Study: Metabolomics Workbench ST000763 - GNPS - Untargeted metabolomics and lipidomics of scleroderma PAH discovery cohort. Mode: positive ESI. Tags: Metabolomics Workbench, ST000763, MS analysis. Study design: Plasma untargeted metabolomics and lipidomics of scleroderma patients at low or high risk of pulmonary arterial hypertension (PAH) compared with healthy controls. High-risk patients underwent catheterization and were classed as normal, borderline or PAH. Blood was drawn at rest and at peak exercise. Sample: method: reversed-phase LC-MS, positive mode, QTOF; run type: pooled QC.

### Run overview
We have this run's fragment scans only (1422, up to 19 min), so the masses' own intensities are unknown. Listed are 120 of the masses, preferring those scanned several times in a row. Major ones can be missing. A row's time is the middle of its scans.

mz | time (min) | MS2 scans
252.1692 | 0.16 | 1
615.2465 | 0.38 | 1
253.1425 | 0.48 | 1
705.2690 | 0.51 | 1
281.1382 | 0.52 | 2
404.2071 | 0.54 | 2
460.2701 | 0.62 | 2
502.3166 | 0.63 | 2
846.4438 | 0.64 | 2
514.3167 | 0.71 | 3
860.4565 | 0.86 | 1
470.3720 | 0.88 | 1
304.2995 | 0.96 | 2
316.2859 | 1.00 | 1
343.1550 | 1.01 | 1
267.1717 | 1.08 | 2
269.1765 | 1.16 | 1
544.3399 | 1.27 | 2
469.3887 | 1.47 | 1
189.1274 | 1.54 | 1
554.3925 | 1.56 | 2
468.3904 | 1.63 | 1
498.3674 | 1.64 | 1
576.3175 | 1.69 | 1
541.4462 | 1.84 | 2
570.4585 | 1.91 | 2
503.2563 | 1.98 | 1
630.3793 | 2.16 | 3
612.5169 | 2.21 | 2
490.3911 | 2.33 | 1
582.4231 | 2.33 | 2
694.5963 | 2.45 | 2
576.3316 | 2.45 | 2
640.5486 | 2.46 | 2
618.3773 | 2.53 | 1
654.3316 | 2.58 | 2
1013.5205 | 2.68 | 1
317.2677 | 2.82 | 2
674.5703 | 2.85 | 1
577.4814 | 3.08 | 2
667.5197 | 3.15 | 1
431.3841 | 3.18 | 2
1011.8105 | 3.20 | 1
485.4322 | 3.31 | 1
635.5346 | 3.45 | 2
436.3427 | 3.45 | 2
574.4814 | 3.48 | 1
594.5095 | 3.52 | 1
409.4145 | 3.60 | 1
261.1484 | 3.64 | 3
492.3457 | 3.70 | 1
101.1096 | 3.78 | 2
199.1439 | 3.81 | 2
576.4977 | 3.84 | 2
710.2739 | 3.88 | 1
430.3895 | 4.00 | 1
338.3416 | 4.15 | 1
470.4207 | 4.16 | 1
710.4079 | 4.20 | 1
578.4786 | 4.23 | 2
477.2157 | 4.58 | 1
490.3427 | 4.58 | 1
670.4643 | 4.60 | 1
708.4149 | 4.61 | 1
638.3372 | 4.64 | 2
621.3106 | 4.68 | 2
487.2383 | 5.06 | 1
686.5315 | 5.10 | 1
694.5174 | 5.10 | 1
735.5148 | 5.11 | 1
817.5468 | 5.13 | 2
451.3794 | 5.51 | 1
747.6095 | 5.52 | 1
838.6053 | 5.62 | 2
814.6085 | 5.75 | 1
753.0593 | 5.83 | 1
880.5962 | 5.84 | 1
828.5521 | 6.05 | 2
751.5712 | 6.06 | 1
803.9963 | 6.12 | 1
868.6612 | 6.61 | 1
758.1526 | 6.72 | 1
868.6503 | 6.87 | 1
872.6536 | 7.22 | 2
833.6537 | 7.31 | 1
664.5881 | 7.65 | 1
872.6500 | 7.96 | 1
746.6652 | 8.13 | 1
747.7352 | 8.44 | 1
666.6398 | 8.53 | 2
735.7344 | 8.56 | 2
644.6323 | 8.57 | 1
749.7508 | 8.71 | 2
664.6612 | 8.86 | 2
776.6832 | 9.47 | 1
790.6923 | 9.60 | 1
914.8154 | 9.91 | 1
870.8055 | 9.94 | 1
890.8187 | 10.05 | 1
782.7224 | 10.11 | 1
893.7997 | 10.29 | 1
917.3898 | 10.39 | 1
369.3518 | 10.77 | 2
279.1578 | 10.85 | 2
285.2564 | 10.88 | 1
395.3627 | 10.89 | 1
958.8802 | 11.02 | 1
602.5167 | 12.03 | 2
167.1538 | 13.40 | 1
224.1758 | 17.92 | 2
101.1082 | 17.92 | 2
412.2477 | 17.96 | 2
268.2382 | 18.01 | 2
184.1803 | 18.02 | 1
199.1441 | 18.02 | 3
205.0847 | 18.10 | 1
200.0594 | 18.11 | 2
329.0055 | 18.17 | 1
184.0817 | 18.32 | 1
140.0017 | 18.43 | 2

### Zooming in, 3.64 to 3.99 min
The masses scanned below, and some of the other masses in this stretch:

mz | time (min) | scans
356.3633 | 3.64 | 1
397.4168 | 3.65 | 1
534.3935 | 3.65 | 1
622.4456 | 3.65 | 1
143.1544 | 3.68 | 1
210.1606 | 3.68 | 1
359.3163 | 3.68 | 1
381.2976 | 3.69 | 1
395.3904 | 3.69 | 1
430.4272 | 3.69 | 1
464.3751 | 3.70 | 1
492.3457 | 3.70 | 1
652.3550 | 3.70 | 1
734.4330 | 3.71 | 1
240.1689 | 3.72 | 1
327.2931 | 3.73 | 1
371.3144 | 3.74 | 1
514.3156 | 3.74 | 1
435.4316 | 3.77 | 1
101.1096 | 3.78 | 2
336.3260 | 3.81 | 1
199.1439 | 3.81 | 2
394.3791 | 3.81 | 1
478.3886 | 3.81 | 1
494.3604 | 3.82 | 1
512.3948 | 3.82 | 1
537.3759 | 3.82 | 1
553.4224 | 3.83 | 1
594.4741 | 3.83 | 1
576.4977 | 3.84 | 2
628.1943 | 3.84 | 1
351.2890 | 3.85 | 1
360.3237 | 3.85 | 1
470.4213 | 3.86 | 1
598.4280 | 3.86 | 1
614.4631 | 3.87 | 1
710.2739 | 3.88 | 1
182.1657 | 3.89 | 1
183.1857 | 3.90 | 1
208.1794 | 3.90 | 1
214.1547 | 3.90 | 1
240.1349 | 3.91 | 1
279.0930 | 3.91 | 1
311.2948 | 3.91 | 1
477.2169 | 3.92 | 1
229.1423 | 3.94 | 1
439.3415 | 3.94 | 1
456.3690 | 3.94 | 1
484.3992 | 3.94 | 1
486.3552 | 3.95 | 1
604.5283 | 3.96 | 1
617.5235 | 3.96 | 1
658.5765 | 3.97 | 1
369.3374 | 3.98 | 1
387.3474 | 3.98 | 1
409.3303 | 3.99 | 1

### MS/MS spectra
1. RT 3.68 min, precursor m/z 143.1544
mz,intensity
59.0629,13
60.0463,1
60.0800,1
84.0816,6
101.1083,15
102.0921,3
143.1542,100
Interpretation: Likely formula C8H18N2 ([M+H]+, ion C8H19N2+).
Annotated peaks:
- 143.1542 = C8H19N2+ (precursor)
- 101.1083 = C5H13N2+ (C3H6 lost)
- 84.0816 = C5H10N+ (C3H9N lost)
Structure candidates for C8H18N2 [M+H]+, most likely first:
- N,N'-di(propan-2-yl)ethene-1,2-diamine, CC(C)NC=CNC(C)C (6%)
- N,N'-di(propan-2-yl)ethanimidamide, CC(=NC(C)C)NC(C)C (6%)
- none of these (88%)

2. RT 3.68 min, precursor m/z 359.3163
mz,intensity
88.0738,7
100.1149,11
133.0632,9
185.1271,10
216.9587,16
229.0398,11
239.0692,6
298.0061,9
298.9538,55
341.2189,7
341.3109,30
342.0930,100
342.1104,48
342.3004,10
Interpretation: Composition C21H43O4+; not identified further. A better scan would help confirm this. Some main peaks are unassigned, so the spectrum may be mixed.

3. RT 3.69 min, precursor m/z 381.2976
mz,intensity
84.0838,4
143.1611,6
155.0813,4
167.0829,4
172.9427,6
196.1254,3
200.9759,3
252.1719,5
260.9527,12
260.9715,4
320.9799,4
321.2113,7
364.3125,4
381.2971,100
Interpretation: Composition C21H42NaO4+; not identified further. Another ion of the same compound would help confirm this.

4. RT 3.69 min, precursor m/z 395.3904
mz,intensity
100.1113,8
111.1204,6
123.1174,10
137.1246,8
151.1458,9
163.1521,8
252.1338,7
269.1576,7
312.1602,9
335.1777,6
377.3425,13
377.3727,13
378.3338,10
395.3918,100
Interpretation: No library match. Formula: undetermined. By mass alone: 123.1174 C9H15+.

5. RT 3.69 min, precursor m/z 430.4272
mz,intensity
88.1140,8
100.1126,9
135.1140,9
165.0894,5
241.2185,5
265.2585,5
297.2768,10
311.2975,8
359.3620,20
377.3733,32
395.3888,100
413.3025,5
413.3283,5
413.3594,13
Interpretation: Likely formula C26H52O3 ([M+NH4]+, ion C26H56NO3+). A better scan would help confirm this.
Annotated peaks:
- 395.3888 = C26H51O2+ (H2O + NH3 lost)
Structure candidates for C26H52O3 [M+NH4]+, most likely first:
- 18-hydroxyhexacosanoic acid, CCCCCCCCC(O)CCCCCCCCCCCCCCCCC(=O)O (5%)
- 17-hydroxyhexacosanoic acid, CCCCCCCCCC(O)CCCCCCCCCCCCCCCC(=O)O (4%)
- 16-hydroxyhexacosanoic acid, CCCCCCCCCCC(O)CCCCCCCCCCCCCCC(=O)O (4%)
- 20-hydroxyhexacosanoic acid, CCCCCCC(O)CCCCCCCCCCCCCCCCCCC(=O)O (4%)
- 9-hydroxyhexacosanoic acid, CCCCCCCCCCCCCCCCCC(O)CCCCCCCC(=O)O (4%)
- none of these (79%)

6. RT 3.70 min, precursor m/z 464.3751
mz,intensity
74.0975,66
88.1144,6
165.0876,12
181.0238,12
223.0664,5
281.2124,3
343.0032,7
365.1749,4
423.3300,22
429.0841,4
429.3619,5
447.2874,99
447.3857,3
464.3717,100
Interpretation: Ion formula probably C28H50NO4+. A better scan would help confirm this.

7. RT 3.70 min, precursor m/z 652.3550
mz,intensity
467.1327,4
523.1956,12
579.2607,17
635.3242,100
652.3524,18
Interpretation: Ion formula probably C34H56NO7P2+.
Annotated peaks:
- 652.3524 = C34H56NO7P2+ (precursor)
- 635.3242 = C34H53O7P2+ (NH3 lost)

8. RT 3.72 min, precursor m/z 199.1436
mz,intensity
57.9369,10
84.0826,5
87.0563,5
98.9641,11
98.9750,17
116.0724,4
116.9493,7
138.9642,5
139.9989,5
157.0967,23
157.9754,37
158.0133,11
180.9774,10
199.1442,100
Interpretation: Ion formula probably C10H19N2O2+. This spectrum alone may not be enough to confirm it.

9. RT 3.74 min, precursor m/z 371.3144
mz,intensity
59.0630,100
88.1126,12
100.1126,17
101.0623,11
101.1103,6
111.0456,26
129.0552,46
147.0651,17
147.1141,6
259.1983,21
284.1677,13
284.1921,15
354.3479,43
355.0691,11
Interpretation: Composition C22H43O4+; not identified further. A better scan would help confirm this.

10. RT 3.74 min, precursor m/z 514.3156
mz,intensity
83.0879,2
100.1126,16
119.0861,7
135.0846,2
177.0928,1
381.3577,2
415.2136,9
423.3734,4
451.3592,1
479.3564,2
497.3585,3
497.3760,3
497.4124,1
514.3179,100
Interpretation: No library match. Formula: undetermined. By mass alone: 119.0861 C9H11+, 100.1126 C6H14N+.

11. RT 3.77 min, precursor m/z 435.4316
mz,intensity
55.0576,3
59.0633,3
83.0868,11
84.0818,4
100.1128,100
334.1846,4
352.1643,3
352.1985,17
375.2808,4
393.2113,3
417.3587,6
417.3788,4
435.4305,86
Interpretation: Ion formula probably C28H55N2O+. A better scan would help confirm this.
Annotated peaks:
- 435.4305 = C28H55N2O+ (precursor)
- 100.1128 = C6H14N+

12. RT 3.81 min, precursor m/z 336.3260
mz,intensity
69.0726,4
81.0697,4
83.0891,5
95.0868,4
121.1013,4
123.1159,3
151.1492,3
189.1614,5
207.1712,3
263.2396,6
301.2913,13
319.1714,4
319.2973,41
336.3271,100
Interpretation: Composition C22H42NO+; not identified further.

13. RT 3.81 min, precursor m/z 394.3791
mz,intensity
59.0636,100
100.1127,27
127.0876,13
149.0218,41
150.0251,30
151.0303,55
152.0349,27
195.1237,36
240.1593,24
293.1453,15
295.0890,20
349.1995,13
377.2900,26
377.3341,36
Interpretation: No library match. Formula: undetermined. By mass alone: 127.0876 C6H11N2O+, 100.1127 C6H14N+.

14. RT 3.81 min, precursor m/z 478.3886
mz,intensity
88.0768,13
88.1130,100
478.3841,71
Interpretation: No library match. Formula candidates: C29H52NO4+ 0.72. Under C29H52NO4+: fragment formulas: 88.1130 C5H14N+, 88.0768 C4H10NO+.

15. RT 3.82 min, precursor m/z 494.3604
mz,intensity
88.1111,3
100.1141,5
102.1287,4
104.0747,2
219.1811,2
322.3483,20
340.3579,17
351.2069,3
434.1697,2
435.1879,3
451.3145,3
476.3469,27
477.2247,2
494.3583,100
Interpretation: Ion formula probably C25H53NO6P+. A better scan would help confirm this.

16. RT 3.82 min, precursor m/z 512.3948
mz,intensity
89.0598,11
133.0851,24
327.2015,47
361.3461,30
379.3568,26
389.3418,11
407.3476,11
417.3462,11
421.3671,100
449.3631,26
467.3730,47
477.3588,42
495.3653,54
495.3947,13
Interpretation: Ion formula probably C29H54NO6+.
Annotated peaks:
- 495.3947 = C29H53NO5+•
- 477.3588 = C29H49O5+ (H2O + NH3 lost)
- 467.3730 = C28H51O5+ (CH3NO lost)
- 449.3631 = C28H49O4+ (CH5NO2 lost)
- 421.3671 = C27H49O3+ (C2H5NO3 lost)
- 389.3418 = C26H45O2+
- 379.3568 = C25H47O2+
- 361.3461 = C25H45O+

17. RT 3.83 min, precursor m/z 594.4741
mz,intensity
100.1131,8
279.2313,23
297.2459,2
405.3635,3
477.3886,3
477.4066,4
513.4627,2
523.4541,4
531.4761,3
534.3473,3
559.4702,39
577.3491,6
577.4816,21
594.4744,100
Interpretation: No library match. Formula: undetermined. By mass alone: 100.1131 C6H14N+.

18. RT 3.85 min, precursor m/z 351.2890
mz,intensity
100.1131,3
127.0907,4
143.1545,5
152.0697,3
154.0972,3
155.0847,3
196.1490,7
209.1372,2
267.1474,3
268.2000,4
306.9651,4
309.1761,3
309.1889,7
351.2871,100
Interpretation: Ion formula probably C20H40NaO3+. Another ion of the same compound would help confirm this.

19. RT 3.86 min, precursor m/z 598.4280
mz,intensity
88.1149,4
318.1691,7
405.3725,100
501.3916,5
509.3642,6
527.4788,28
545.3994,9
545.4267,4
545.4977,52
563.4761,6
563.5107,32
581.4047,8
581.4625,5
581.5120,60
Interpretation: Ion formula probably C33H60NO8+. A better scan would help confirm this.

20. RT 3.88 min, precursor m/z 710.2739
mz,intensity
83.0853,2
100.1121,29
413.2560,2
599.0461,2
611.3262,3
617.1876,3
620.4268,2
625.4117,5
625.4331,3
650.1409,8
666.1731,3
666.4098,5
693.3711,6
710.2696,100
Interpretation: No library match. Formula: undetermined. By mass alone: 100.1121 C6H14N+, 83.0853 C6H11+.

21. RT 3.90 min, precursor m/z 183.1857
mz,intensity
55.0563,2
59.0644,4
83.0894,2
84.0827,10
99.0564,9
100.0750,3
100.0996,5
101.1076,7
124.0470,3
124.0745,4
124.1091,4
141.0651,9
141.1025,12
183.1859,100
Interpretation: Ion formula probably C11H23N2+. A better scan would help confirm this.

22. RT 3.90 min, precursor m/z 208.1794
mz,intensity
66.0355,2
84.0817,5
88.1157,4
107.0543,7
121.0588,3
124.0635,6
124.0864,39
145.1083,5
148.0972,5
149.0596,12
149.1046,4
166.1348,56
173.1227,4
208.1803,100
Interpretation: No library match. Formula: undetermined. By mass alone: 124.0864 C6H10N3+, 84.0817 C5H10N+.

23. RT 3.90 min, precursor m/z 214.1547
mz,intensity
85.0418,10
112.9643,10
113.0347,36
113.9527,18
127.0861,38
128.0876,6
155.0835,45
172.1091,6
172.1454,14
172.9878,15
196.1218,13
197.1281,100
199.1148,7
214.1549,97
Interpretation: Ion formula probably C10H20N3O2+.
Annotated peaks:
- 214.1549 = C10H20N3O2+ (precursor)
- 197.1281 = C10H17N2O2+ (NH3 lost)
- 196.1218 = C10H16N2O2+•
- 172.1454 = C8H18N3O+ (C2H2O lost)
- 172.1091 = C7H14N3O2+ (C3H6 lost)
- 127.0861 = C6H11N2O+ (C4H9NO lost)
- 113.0347 = C4H5N2O2+

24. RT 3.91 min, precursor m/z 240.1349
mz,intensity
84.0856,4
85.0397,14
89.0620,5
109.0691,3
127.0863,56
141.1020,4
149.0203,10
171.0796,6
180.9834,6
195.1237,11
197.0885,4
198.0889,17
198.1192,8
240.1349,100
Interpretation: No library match. Formula: undetermined. Precursor loses C3H6 to 198.0889. By mass alone: 85.0397 C3H5N2O+.

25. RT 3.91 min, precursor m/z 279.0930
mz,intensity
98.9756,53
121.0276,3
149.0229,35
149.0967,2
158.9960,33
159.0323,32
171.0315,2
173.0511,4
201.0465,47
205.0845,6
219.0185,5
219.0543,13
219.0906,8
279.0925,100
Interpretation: Composition C18H16OP+; not identified further. Some main peaks are unassigned, so the spectrum may be mixed.

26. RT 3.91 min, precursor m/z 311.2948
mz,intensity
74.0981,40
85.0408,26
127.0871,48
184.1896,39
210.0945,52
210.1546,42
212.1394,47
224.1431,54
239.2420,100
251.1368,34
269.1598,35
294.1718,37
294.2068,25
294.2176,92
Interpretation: Ion formula probably C20H39O2+.

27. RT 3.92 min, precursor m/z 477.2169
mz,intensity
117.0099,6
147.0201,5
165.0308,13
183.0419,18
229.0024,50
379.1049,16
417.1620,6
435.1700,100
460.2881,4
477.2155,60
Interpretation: Ion formula probably C22H39O7P2+. A better scan would help confirm this.
Annotated peaks:
- 477.2155 = C22H39O7P2+ (precursor)
- 435.1700 = C19H33O7P2+ (C3H6 lost)
- 417.1620 = C19H31O6P2+ (C3H8O lost)
- 229.0024 = C5H11O6P2+
- 165.0308 = C5H10O4P+
- 147.0201 = C5H8O3P+

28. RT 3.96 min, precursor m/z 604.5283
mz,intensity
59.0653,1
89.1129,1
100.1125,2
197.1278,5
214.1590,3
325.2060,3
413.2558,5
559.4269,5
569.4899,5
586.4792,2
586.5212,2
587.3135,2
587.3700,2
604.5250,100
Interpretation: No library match. Formula: undetermined. Precursor loses H2O + NH3 to 569.4899. By mass alone: 100.1125 C6H14N+.

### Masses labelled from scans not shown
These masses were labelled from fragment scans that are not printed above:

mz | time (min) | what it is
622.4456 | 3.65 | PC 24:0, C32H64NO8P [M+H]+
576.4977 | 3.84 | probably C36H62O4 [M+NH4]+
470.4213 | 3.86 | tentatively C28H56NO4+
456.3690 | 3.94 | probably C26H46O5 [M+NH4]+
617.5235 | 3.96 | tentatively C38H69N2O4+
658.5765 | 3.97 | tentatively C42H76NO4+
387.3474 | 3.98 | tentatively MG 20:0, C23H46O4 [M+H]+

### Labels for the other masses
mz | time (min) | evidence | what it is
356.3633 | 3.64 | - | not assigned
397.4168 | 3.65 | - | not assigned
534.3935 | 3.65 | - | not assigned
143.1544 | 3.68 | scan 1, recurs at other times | probably C8H18N2 [M+H]+ (perhaps background, or a peak's tail)
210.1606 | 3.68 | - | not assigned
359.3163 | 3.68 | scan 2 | probably C21H43O4+ (the spectrum may be mixed)
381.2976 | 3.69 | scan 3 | probably C21H42NaO4+
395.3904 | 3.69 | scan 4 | not assigned
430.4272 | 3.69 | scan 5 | probably C26H52O3 [M+NH4]+
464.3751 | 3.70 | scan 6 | tentatively C28H50NO4+
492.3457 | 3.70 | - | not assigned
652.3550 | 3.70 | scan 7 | tentatively C34H56NO7P2+
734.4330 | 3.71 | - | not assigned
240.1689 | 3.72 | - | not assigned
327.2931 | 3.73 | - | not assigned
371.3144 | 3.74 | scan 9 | probably C22H43O4+
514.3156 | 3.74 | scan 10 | not assigned
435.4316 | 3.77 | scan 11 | tentatively C28H55N2O+
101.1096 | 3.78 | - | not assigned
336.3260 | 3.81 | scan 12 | probably C22H42NO+
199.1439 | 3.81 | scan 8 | tentatively C10H19N2O2+
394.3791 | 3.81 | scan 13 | not assigned
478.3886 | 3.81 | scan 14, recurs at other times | not assigned (perhaps background, or a peak's tail)
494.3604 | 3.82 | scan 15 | tentatively C25H53NO6P+
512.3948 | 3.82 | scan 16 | tentatively C29H54NO6+
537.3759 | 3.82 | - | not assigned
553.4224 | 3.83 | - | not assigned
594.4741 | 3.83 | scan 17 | not assigned
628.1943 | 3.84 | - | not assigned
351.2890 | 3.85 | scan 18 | tentatively C20H40NaO3+
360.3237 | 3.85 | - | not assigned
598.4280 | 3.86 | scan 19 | tentatively C33H60NO8+
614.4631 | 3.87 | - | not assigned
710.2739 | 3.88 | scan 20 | not assigned
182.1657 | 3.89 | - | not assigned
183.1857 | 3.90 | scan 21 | tentatively C11H23N2+
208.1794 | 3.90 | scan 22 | not assigned
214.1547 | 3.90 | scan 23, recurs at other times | tentatively C10H20N3O2+ (perhaps background, or a peak's tail)
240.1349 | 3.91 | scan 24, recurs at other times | not assigned (perhaps background, or a peak's tail)
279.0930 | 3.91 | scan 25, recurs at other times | probably C18H16OP+ (the spectrum may be mixed) (perhaps background, or a peak's tail)
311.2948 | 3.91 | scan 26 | tentatively C20H39O2+
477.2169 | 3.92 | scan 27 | tentatively C22H39O7P2+
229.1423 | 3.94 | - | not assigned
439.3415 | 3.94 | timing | probably [M+H]+ of the molecule that gives 456.3690 (C26H46O5)
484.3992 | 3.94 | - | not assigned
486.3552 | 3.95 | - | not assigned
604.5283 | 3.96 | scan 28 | not assigned
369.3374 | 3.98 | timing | probably [M+H-H2O]+ of the molecule that gives 387.3474 (tentatively MG 20:0)
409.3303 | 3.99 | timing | probably [M+Na]+ of the molecule that gives 387.3474 (tentatively MG 20:0)

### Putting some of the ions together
- At 3.94 min, 2 masses probably come from one molecule, C26H46O5: 456.3690 [M+NH4]+ and 439.3415 [M+H]+.
- At 3.98 min, 3 masses probably come from one molecule, tentatively MG 20:0 (C23H46O4): 387.3474 [M+H]+, 409.3303 [M+Na]+ and 369.3374 [M+H-H2O]+.